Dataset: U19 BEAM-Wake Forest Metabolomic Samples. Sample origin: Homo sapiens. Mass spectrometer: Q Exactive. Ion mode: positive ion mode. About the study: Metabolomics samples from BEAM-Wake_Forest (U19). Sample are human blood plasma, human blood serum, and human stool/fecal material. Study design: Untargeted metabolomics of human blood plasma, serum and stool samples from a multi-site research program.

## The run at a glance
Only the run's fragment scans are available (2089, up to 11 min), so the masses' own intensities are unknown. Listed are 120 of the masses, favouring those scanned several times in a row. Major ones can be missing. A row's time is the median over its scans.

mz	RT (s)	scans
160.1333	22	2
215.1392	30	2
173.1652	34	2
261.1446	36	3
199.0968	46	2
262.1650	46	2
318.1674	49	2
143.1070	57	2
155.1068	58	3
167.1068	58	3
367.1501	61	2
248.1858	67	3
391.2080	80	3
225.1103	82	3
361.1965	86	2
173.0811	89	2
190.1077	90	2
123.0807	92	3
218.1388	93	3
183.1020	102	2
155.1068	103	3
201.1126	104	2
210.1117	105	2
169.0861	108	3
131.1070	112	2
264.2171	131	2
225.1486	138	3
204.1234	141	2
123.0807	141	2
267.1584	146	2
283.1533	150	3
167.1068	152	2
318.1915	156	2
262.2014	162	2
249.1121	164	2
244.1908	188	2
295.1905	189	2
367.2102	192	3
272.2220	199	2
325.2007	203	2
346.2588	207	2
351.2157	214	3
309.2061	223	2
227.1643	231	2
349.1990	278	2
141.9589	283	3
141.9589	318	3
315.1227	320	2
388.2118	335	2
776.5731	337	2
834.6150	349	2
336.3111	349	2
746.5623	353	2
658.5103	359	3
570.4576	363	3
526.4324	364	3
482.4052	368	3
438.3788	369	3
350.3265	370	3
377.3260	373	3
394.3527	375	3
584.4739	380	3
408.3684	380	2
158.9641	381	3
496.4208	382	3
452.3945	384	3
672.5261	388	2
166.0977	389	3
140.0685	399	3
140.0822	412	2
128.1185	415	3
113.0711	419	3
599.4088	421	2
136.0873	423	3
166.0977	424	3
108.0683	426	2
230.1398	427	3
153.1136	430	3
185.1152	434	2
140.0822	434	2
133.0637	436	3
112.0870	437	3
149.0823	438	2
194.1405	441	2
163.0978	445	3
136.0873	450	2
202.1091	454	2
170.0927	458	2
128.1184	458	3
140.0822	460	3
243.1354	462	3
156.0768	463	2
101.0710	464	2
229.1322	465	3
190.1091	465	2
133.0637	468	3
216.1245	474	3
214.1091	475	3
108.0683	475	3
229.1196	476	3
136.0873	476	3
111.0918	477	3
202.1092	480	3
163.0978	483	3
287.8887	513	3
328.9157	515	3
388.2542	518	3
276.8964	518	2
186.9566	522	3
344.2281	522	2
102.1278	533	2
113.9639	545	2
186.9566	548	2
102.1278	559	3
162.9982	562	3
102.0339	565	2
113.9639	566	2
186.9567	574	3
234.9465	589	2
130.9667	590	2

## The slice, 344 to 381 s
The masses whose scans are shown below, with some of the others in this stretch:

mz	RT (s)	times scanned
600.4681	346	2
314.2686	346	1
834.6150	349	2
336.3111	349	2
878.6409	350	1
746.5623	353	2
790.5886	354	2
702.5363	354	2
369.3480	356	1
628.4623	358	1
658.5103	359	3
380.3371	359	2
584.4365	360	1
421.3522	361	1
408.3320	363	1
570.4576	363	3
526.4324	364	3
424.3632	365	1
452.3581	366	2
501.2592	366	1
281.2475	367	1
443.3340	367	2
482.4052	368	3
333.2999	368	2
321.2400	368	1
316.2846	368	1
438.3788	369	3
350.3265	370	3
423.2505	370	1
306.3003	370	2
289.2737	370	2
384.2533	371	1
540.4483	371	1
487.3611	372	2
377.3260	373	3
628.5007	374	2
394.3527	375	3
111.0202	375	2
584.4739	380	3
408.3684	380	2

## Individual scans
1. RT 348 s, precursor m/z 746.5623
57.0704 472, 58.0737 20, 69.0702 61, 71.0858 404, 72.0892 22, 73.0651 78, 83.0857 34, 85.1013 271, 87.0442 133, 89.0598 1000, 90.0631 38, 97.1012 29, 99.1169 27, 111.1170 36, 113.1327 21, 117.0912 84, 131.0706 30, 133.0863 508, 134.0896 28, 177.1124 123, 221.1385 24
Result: Ion C37H80NO13+, likely [M+NH4]+ of C37H76O13; structure open. (p = 0.98).
Assigned peaks:
57.0704 = C4H9+
69.0702 = C5H9+
71.0858 = C5H11+
73.0651 = C4H9O+
85.1013 = C6H13+
87.0442 = C4H7O2+
89.0598 = C4H9O2+
117.0912 = C6H13O2+
133.0863 = C6H13O3+
177.1124 = C8H17O4+

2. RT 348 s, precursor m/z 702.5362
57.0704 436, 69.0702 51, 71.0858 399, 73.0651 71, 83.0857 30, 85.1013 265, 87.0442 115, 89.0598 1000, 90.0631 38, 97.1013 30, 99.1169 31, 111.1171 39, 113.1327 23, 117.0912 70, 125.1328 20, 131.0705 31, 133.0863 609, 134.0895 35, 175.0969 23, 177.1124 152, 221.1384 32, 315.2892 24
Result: Ion C35H76NO12+, likely [M+NH4]+ of C35H72O12; structure open. (p = 0.96). Class: Organooxygen compounds.
Assigned peaks:
57.0704 = C4H9+
69.0702 = C5H9+
71.0858 = C5H11+
73.0651 = C4H9O+
85.1013 = C6H13+
87.0442 = C4H7O2+
89.0598 = C4H9O2+
117.0912 = C6H13O2+
133.0863 = C6H13O3+
177.1124 = C8H17O4+

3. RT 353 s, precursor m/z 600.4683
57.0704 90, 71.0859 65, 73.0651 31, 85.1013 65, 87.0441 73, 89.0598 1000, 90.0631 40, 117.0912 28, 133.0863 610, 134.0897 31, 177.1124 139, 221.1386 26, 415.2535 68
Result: C30H62O10, seen as [M+NH4]+. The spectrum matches Polidocanol, CCCCCCCCCCCCOCCOCCOCCOCCOCCOCCOCCOCCOCCO (MSI level 2). Chain, branch and double-bond positions are not determined.
Assigned peaks:
57.0704 = C4H9+
71.0859 = C5H11+
73.0651 = C4H9O+
85.1013 = C6H13+
89.0598 = C4H9O2+
117.0912 = C6H13O2+
133.0863 = C6H13O3+
177.1124 = C8H17O4+

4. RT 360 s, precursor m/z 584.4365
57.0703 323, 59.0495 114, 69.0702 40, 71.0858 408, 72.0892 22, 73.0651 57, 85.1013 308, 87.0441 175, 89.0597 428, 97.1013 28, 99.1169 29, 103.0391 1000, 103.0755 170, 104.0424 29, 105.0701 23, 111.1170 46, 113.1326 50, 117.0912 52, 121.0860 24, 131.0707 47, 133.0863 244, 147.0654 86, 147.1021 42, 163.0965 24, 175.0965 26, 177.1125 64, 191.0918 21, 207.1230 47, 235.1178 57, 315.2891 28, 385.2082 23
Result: Ion C29H62NO10+, likely [M+NH4]+ of C29H58O10; structure open. (p = 0.99). Class: Carboxylic acids and derivatives.
Assigned peaks:
57.0703 = C4H9+
59.0495 = C3H7O+
71.0858 = C5H11+
73.0651 = C4H9O+
85.1013 = C6H13+
87.0441 = C4H7O2+
89.0597 = C4H9O2+
103.0391 = C4H7O3+
103.0755 = C5H11O2+
111.1170 = C8H15+
113.1326 = C8H17+
117.0912 = C6H13O2+
131.0707 = C6H11O3+
133.0863 = C6H13O3+
147.0654 = C6H11O4+
147.1021 = C7H15O3+
177.1125 = C8H17O4+
207.1230 = C9H19O5+
235.1178 = C10H19O6+
Candidates for C29H58O10 [M+NH4]+, with the chance of each:
CCCCCCCCCCCCCOCCOCCOCCOCCOCCOCCOCCOCC(=O)O, p=0.50
something else, p=0.50

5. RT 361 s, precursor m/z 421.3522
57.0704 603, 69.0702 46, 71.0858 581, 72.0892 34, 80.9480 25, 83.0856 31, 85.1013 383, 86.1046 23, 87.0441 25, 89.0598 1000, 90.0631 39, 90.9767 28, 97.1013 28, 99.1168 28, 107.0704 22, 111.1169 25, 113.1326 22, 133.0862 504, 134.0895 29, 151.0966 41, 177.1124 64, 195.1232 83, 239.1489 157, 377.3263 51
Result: Ion C23H49O6+, likely [M+H]+ of C23H48O6; structure open. (p = 0.99).
Assigned peaks:
57.0704 = C4H9+
69.0702 = C5H9+
71.0858 = C5H11+
85.1013 = C6H13+
151.0966 = C6H15O4+
195.1232 = C8H19O5+
239.1489 = C10H23O6+ (C13H26 lost)
377.3263 = C21H45O5+ (C2H4O lost)
Candidates for C23H48O6 [M+H]+, with the chance of each:
2-[2-[2-[2-(2-tridecoxyethoxy)ethoxy]ethoxy]ethoxy]ethanol, CCCCCCCCCCCCCOCCOCCOCCOCCOCCO, p=0.48
something else, p=0.52

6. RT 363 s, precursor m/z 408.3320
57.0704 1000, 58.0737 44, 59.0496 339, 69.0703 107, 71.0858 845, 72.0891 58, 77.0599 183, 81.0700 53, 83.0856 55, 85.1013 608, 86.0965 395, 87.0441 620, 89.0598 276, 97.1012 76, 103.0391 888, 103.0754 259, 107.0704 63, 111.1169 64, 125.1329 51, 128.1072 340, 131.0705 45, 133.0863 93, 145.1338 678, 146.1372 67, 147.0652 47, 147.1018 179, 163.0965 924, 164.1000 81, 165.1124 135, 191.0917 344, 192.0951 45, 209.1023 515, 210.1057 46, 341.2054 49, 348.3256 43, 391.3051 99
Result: Composition C21H46NO6+; not identified further. (p = 0.99). Class: Carboxylic acids and derivatives.
Assigned peaks:
57.0704 = C4H9+
59.0496 = C3H7O+
69.0703 = C5H9+
71.0858 = C5H11+
77.0599 = C3H9O2+
81.0700 = C6H9+
83.0856 = C6H11+
85.1013 = C6H13+
87.0441 = C4H7O2+
97.1012 = C7H13+
103.0391 = C4H7O3+
103.0754 = C5H11O2+
107.0704 = C4H11O3+
111.1169 = C8H15+
125.1329 = C9H17+
131.0705 = C6H11O3+
147.0652 = C6H11O4+
147.1018 = C7H15O3+
163.0965 = C7H15O4+
165.1124 = C7H17O4+
191.0917 = C8H15O5+
209.1023 = C8H17O6+ (C13H29N lost)
391.3051 = C21H43O6+ (NH3 lost)

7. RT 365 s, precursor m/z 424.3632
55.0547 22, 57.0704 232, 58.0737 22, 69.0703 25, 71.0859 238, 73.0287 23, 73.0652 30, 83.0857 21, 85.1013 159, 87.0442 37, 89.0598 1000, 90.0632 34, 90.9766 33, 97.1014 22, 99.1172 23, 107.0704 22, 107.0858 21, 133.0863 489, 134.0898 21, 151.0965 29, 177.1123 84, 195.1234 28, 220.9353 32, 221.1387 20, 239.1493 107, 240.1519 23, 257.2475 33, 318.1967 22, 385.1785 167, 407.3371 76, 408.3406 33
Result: Tentatively Laureth-5, CCCCCCCCCCCCOCCOCCOCCOCCOCCO or a related isomer (C22H46O6, [M+NH4]+). (p = 0.68). Class: Organooxygen compounds.
Assigned peaks:
57.0704 = C4H9+
71.0859 = C5H11+
85.1013 = C6H13+
239.1493 = C10H23O6+ (C12H27N lost)
407.3371 = C22H47O6+ (NH3 lost)

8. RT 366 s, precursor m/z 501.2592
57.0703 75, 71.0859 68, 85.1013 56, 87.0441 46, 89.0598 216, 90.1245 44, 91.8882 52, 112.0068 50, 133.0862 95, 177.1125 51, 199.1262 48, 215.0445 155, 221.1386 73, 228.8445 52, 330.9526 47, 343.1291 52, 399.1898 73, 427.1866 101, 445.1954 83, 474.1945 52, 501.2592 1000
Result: By mass alone: 133.0862 C6H13O3+, 89.0598 C4H9O2+, 87.0441 C4H7O2+, 85.1013 C6H13+, 71.0859 C5H11+, 57.0703 C4H9+. No formula scored well. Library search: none.

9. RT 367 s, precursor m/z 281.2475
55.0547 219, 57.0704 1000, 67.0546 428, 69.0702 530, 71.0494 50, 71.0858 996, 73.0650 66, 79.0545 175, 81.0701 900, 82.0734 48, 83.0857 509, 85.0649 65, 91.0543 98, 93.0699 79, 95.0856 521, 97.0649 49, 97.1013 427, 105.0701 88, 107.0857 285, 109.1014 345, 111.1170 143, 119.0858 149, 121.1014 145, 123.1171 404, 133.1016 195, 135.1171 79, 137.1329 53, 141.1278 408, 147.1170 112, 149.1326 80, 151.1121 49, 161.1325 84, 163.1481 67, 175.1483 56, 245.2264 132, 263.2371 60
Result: Composition C18H33O2+; not identified further. (p = 1.00).
Assigned peaks:
55.0547 = C4H7+
57.0704 = C4H9+
67.0546 = C5H7+
69.0702 = C5H9+
71.0494 = C4H7O+
71.0858 = C5H11+
73.0650 = C4H9O+
79.0545 = C6H7+
81.0701 = C6H9+
83.0857 = C6H11+ (C12H22O2 lost)
85.0649 = C5H9O+ (C13H24O lost)
91.0543 = C7H7+
93.0699 = C7H9+ (C11H24O2 lost)
95.0856 = C7H11+ (C11H22O2 lost)
97.0649 = C6H9O+ (C12H24O lost)
97.1013 = C7H13+ (C11H20O2 lost)
105.0701 = C8H9+
107.0857 = C8H11+ (C10H22O2 lost)
109.1014 = C8H13+ (C10H20O2 lost)
111.1170 = C8H15+ (C10H18O2 lost)
119.0858 = C9H11+
121.1014 = C9H13+ (C9H20O2 lost)
123.1171 = C9H15+ (C9H18O2 lost)
133.1016 = C10H13+
135.1171 = C10H15+ (C8H18O2 lost)
137.1329 = C10H17+ (C8H16O2 lost)
141.1278 = C9H17O+ (C9H16O lost)
147.1170 = C11H15+
149.1326 = C11H17+ (C7H16O2 lost)
151.1121 = C10H15O+ (C8H18O lost)
163.1481 = C12H19+ (C6H14O2 lost)
245.2264 = C18H29+ (2 H2O lost)
263.2371 = C18H31O+ (H2O lost)

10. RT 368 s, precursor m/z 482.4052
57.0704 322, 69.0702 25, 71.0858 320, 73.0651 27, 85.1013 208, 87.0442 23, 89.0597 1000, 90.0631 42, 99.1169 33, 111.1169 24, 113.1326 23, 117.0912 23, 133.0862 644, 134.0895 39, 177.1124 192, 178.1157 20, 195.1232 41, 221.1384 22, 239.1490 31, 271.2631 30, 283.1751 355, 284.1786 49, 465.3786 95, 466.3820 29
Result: Ion C25H56NO7+, likely [M+NH4]+ of C25H52O7; structure open. (p = 1.00). Class: Organooxygen compounds.
Assigned peaks:
57.0704 = C4H9+
71.0858 = C5H11+
85.1013 = C6H13+
195.1232 = C8H19O5+
283.1751 = C12H27O7+ (C13H29N lost)
465.3786 = C25H53O7+ (NH3 lost)

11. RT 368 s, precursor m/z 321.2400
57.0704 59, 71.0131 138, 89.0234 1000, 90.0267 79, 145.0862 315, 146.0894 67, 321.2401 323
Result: Ion C18H34NaO3+, likely [M+Na]+ of C18H34O3; structure open. (p = 0.78). Class: Fatty Acyls. This ion alone may not settle the call.
Assigned peaks:
57.0704 = C4H9+
71.0131 = C3H3O2+
89.0234 = C3H5O3+
145.0862 = C7H13O3+ (C11H21Na lost)
321.2401 = precursor

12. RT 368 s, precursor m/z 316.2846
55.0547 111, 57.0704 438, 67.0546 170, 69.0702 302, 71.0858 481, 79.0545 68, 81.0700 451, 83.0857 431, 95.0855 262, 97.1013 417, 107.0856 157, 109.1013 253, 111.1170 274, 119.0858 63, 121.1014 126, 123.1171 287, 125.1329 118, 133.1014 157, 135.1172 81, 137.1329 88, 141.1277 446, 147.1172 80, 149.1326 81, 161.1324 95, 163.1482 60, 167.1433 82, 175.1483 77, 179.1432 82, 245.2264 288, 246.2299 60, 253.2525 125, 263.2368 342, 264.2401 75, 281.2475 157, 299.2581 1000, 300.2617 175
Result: Comes out with scan 11, and the two masses fit one molecule, C18H34O3, as [M+Na]+ there and [M+NH4]+ here. The ion is then C18H38NO3+.
Assigned peaks:
55.0547 = C4H7+
57.0704 = C4H9+
67.0546 = C5H7+
69.0702 = C5H9+
71.0858 = C5H11+
79.0545 = C6H7+
81.0700 = C6H9+
83.0857 = C6H11+
95.0855 = C7H11+
97.1013 = C7H13+
107.0856 = C8H11+
109.1013 = C8H13+
111.1170 = C8H15+
119.0858 = C9H11+
121.1014 = C9H13+
123.1171 = C9H15+
125.1329 = C9H17+ (C9H21NO3 lost)
133.1014 = C10H13+
135.1172 = C10H15+
137.1329 = C10H17+
141.1277 = C9H17O+ (C9H21NO2 lost)
147.1172 = C11H15+
149.1326 = C11H17+
161.1324 = C12H17+
163.1482 = C12H19+
167.1433 = C11H19O+
245.2264 = C18H29+
253.2525 = C17H33O+ (CH5NO2 lost)
263.2368 = C18H31O+ (2 H2O + NH3 lost)
281.2475 = C18H33O2+ (H2O + NH3 lost)
299.2581 = C18H35O3+ (NH3 lost)

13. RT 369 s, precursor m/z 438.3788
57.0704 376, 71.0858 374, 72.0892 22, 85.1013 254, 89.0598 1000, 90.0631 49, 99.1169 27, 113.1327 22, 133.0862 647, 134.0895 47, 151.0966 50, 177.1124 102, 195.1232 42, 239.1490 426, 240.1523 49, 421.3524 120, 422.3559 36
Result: Ion C23H52NO6+, likely [M+NH4]+ of C23H48O6; structure open. (p = 0.99). Class: Organooxygen compounds.
Assigned peaks:
57.0704 = C4H9+
71.0858 = C5H11+
85.1013 = C6H13+
151.0966 = C6H15O4+
195.1232 = C8H19O5+
239.1490 = C10H23O6+ (C13H29N lost)
421.3524 = C23H49O6+ (NH3 lost)

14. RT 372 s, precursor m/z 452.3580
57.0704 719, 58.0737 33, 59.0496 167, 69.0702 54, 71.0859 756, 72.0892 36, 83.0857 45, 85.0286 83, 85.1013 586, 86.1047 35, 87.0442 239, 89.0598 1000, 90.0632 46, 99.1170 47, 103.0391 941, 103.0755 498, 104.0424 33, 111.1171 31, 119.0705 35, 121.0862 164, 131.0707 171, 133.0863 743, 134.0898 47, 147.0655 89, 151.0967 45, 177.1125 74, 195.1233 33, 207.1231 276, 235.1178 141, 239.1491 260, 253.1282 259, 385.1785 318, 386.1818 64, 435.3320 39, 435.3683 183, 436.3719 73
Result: Ion C23H50NO7+, likely [M+NH4]+ of C23H46O7; structure open. (p = 0.97). Class: Carboxylic acids and derivatives.
Assigned peaks:
57.0704 = C4H9+
59.0496 = C3H7O+
69.0702 = C5H9+
71.0859 = C5H11+
83.0857 = C6H11+
85.0286 = C4H5O2+
85.1013 = C6H13+
87.0442 = C4H7O2+
89.0598 = C4H9O2+
99.1170 = C7H15+
103.0391 = C4H7O3+
103.0755 = C5H11O2+
121.0862 = C5H13O3+
131.0707 = C6H11O3+
133.0863 = C6H13O3+
147.0655 = C6H11O4+
151.0967 = C6H15O4+
177.1125 = C8H17O4+
207.1231 = C9H19O5+
235.1178 = C10H19O6+
239.1491 = C10H23O6+
253.1282 = C10H21O7+ (C13H29N lost)

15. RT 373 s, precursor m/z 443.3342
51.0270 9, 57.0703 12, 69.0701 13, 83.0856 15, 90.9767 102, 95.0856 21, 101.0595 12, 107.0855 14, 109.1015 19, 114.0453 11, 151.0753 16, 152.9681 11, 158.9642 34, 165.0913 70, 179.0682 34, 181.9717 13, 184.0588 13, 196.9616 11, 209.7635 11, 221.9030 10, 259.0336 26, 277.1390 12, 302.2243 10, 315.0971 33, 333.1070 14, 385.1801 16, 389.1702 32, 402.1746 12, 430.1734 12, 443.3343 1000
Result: Comes out with scan 13, and the two masses fit one molecule, C23H48O6, as [M+NH4]+ there and [M+Na]+ here. So this ion is probably C23H48NaO6+.

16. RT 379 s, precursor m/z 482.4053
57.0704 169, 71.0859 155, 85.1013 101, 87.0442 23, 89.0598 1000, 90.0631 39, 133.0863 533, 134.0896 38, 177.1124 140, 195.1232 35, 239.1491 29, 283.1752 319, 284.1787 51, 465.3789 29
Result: Ion C25H56NO7+, likely [M+NH4]+ of C25H52O7; structure open. (p = 1.00). Class: Organooxygen compounds.
Assigned peaks:
57.0704 = C4H9+
71.0859 = C5H11+
85.1013 = C6H13+
283.1752 = C12H27O7+ (C13H29N lost)

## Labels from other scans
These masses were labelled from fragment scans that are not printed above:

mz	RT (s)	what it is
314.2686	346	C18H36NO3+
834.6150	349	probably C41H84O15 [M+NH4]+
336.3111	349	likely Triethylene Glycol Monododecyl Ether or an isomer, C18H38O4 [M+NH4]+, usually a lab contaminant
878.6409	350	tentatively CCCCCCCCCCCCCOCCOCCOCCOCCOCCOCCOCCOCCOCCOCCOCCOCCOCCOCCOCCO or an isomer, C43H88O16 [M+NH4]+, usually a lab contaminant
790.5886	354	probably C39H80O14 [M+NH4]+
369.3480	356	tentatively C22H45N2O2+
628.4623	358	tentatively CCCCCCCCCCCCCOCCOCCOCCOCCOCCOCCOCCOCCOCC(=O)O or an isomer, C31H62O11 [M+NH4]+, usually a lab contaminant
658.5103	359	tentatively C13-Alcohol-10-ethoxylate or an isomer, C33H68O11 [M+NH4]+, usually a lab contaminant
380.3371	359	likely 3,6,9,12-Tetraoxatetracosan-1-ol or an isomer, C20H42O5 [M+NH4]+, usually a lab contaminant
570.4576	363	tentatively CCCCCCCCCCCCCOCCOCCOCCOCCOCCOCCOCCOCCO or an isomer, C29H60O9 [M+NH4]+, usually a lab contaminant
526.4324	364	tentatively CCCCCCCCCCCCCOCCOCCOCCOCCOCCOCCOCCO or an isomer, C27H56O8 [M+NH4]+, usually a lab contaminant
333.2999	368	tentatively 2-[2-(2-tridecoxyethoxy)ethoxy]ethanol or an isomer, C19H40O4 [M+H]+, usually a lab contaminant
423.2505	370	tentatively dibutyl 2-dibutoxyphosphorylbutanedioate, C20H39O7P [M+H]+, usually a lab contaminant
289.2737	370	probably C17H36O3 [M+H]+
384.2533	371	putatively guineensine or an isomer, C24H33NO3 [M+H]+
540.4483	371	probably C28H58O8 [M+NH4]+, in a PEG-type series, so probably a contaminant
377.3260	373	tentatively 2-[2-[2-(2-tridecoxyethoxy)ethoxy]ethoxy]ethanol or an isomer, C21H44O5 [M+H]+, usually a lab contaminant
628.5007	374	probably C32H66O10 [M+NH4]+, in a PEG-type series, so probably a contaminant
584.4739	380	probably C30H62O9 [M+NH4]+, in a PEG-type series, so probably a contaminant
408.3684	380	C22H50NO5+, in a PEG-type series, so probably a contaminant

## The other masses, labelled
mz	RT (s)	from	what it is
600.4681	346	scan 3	putatively Polidocanol or an isomer, C30H62O10 [M+NH4]+, usually a lab contaminant
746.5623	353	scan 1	probably C37H76O13 [M+NH4]+
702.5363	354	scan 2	probably C35H72O12 [M+NH4]+
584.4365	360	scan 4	probably C29H58O10 [M+NH4]+, in a PEG-type series, so probably a contaminant
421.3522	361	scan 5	probably C23H48O6 [M+H]+
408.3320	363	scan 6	C21H46NO6+, in a PEG-type series, so probably a contaminant
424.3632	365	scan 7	tentatively Laureth-5 or an isomer, C22H46O6 [M+NH4]+, usually a lab contaminant
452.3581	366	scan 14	probably C23H46O7 [M+NH4]+, in a PEG-type series, so probably a contaminant
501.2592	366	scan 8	unassigned
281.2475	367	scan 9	C18H33O2+
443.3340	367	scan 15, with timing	probably [M+Na]+ of the molecule that gives 438.3788 (C23H48O6), in a PEG-type series, so probably a contaminant
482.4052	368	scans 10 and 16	probably C25H52O7 [M+NH4]+, in a PEG-type series, so probably a contaminant
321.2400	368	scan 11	probably C18H34O3 [M+Na]+
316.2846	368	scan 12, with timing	probably [M+NH4]+ of the molecule that gives 321.2400 (C18H34O3)
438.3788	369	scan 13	probably C23H48O6 [M+NH4]+, in a PEG-type series, so probably a contaminant
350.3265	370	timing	probably [M+NH4]+ of the molecule that gives 333.2999 (tentatively 2-[2-(2-tridecoxyethoxy)ethoxy]ethanol or an isomer), usually a lab contaminant
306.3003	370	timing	probably [M+NH4]+ of the molecule that gives 289.2737 (C17H36O3)
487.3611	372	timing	probably [M+Na]+ of the molecule that gives 482.4052 (C25H52O7), in a PEG-type series, so probably a contaminant
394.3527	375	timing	probably [M+NH4]+ of the molecule that gives 377.3260 (C21H44O5), usually a lab contaminant
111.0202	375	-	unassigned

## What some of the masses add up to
- At 368 s, 2 masses probably come from one molecule, C25H52O7, in a PEG-type series, so probably a contaminant: 482.4052 [M+NH4]+ and 487.3611 [M+Na]+.
- At 368 s, 2 masses probably come from one molecule, tentatively 2-[2-(2-tridecoxyethoxy)ethoxy]ethanol or an isomer (C19H40O4), usually a lab contaminant: 333.2999 [M+H]+ and 350.3265 [M+NH4]+.
- At 368 s, 2 masses probably come from one molecule, C18H34O3: 321.2400 [M+Na]+ and 316.2846 [M+NH4]+.
- At 369 s, 2 masses probably come from one molecule, C23H48O6, in a PEG-type series, so probably a contaminant: 438.3788 [M+NH4]+ and 443.3340 [M+Na]+.
- At 370 s, 2 masses probably come from one molecule, C17H36O3: 289.2737 [M+H]+ and 306.3003 [M+NH4]+.
- At 373 s, 2 masses probably come from one molecule, tentatively 2-[2-[2-(2-tridecoxyethoxy)ethoxy]ethoxy]ethanol or an isomer (C21H44O5), usually a lab contaminant: 377.3260 [M+H]+ and 394.3527 [M+NH4]+.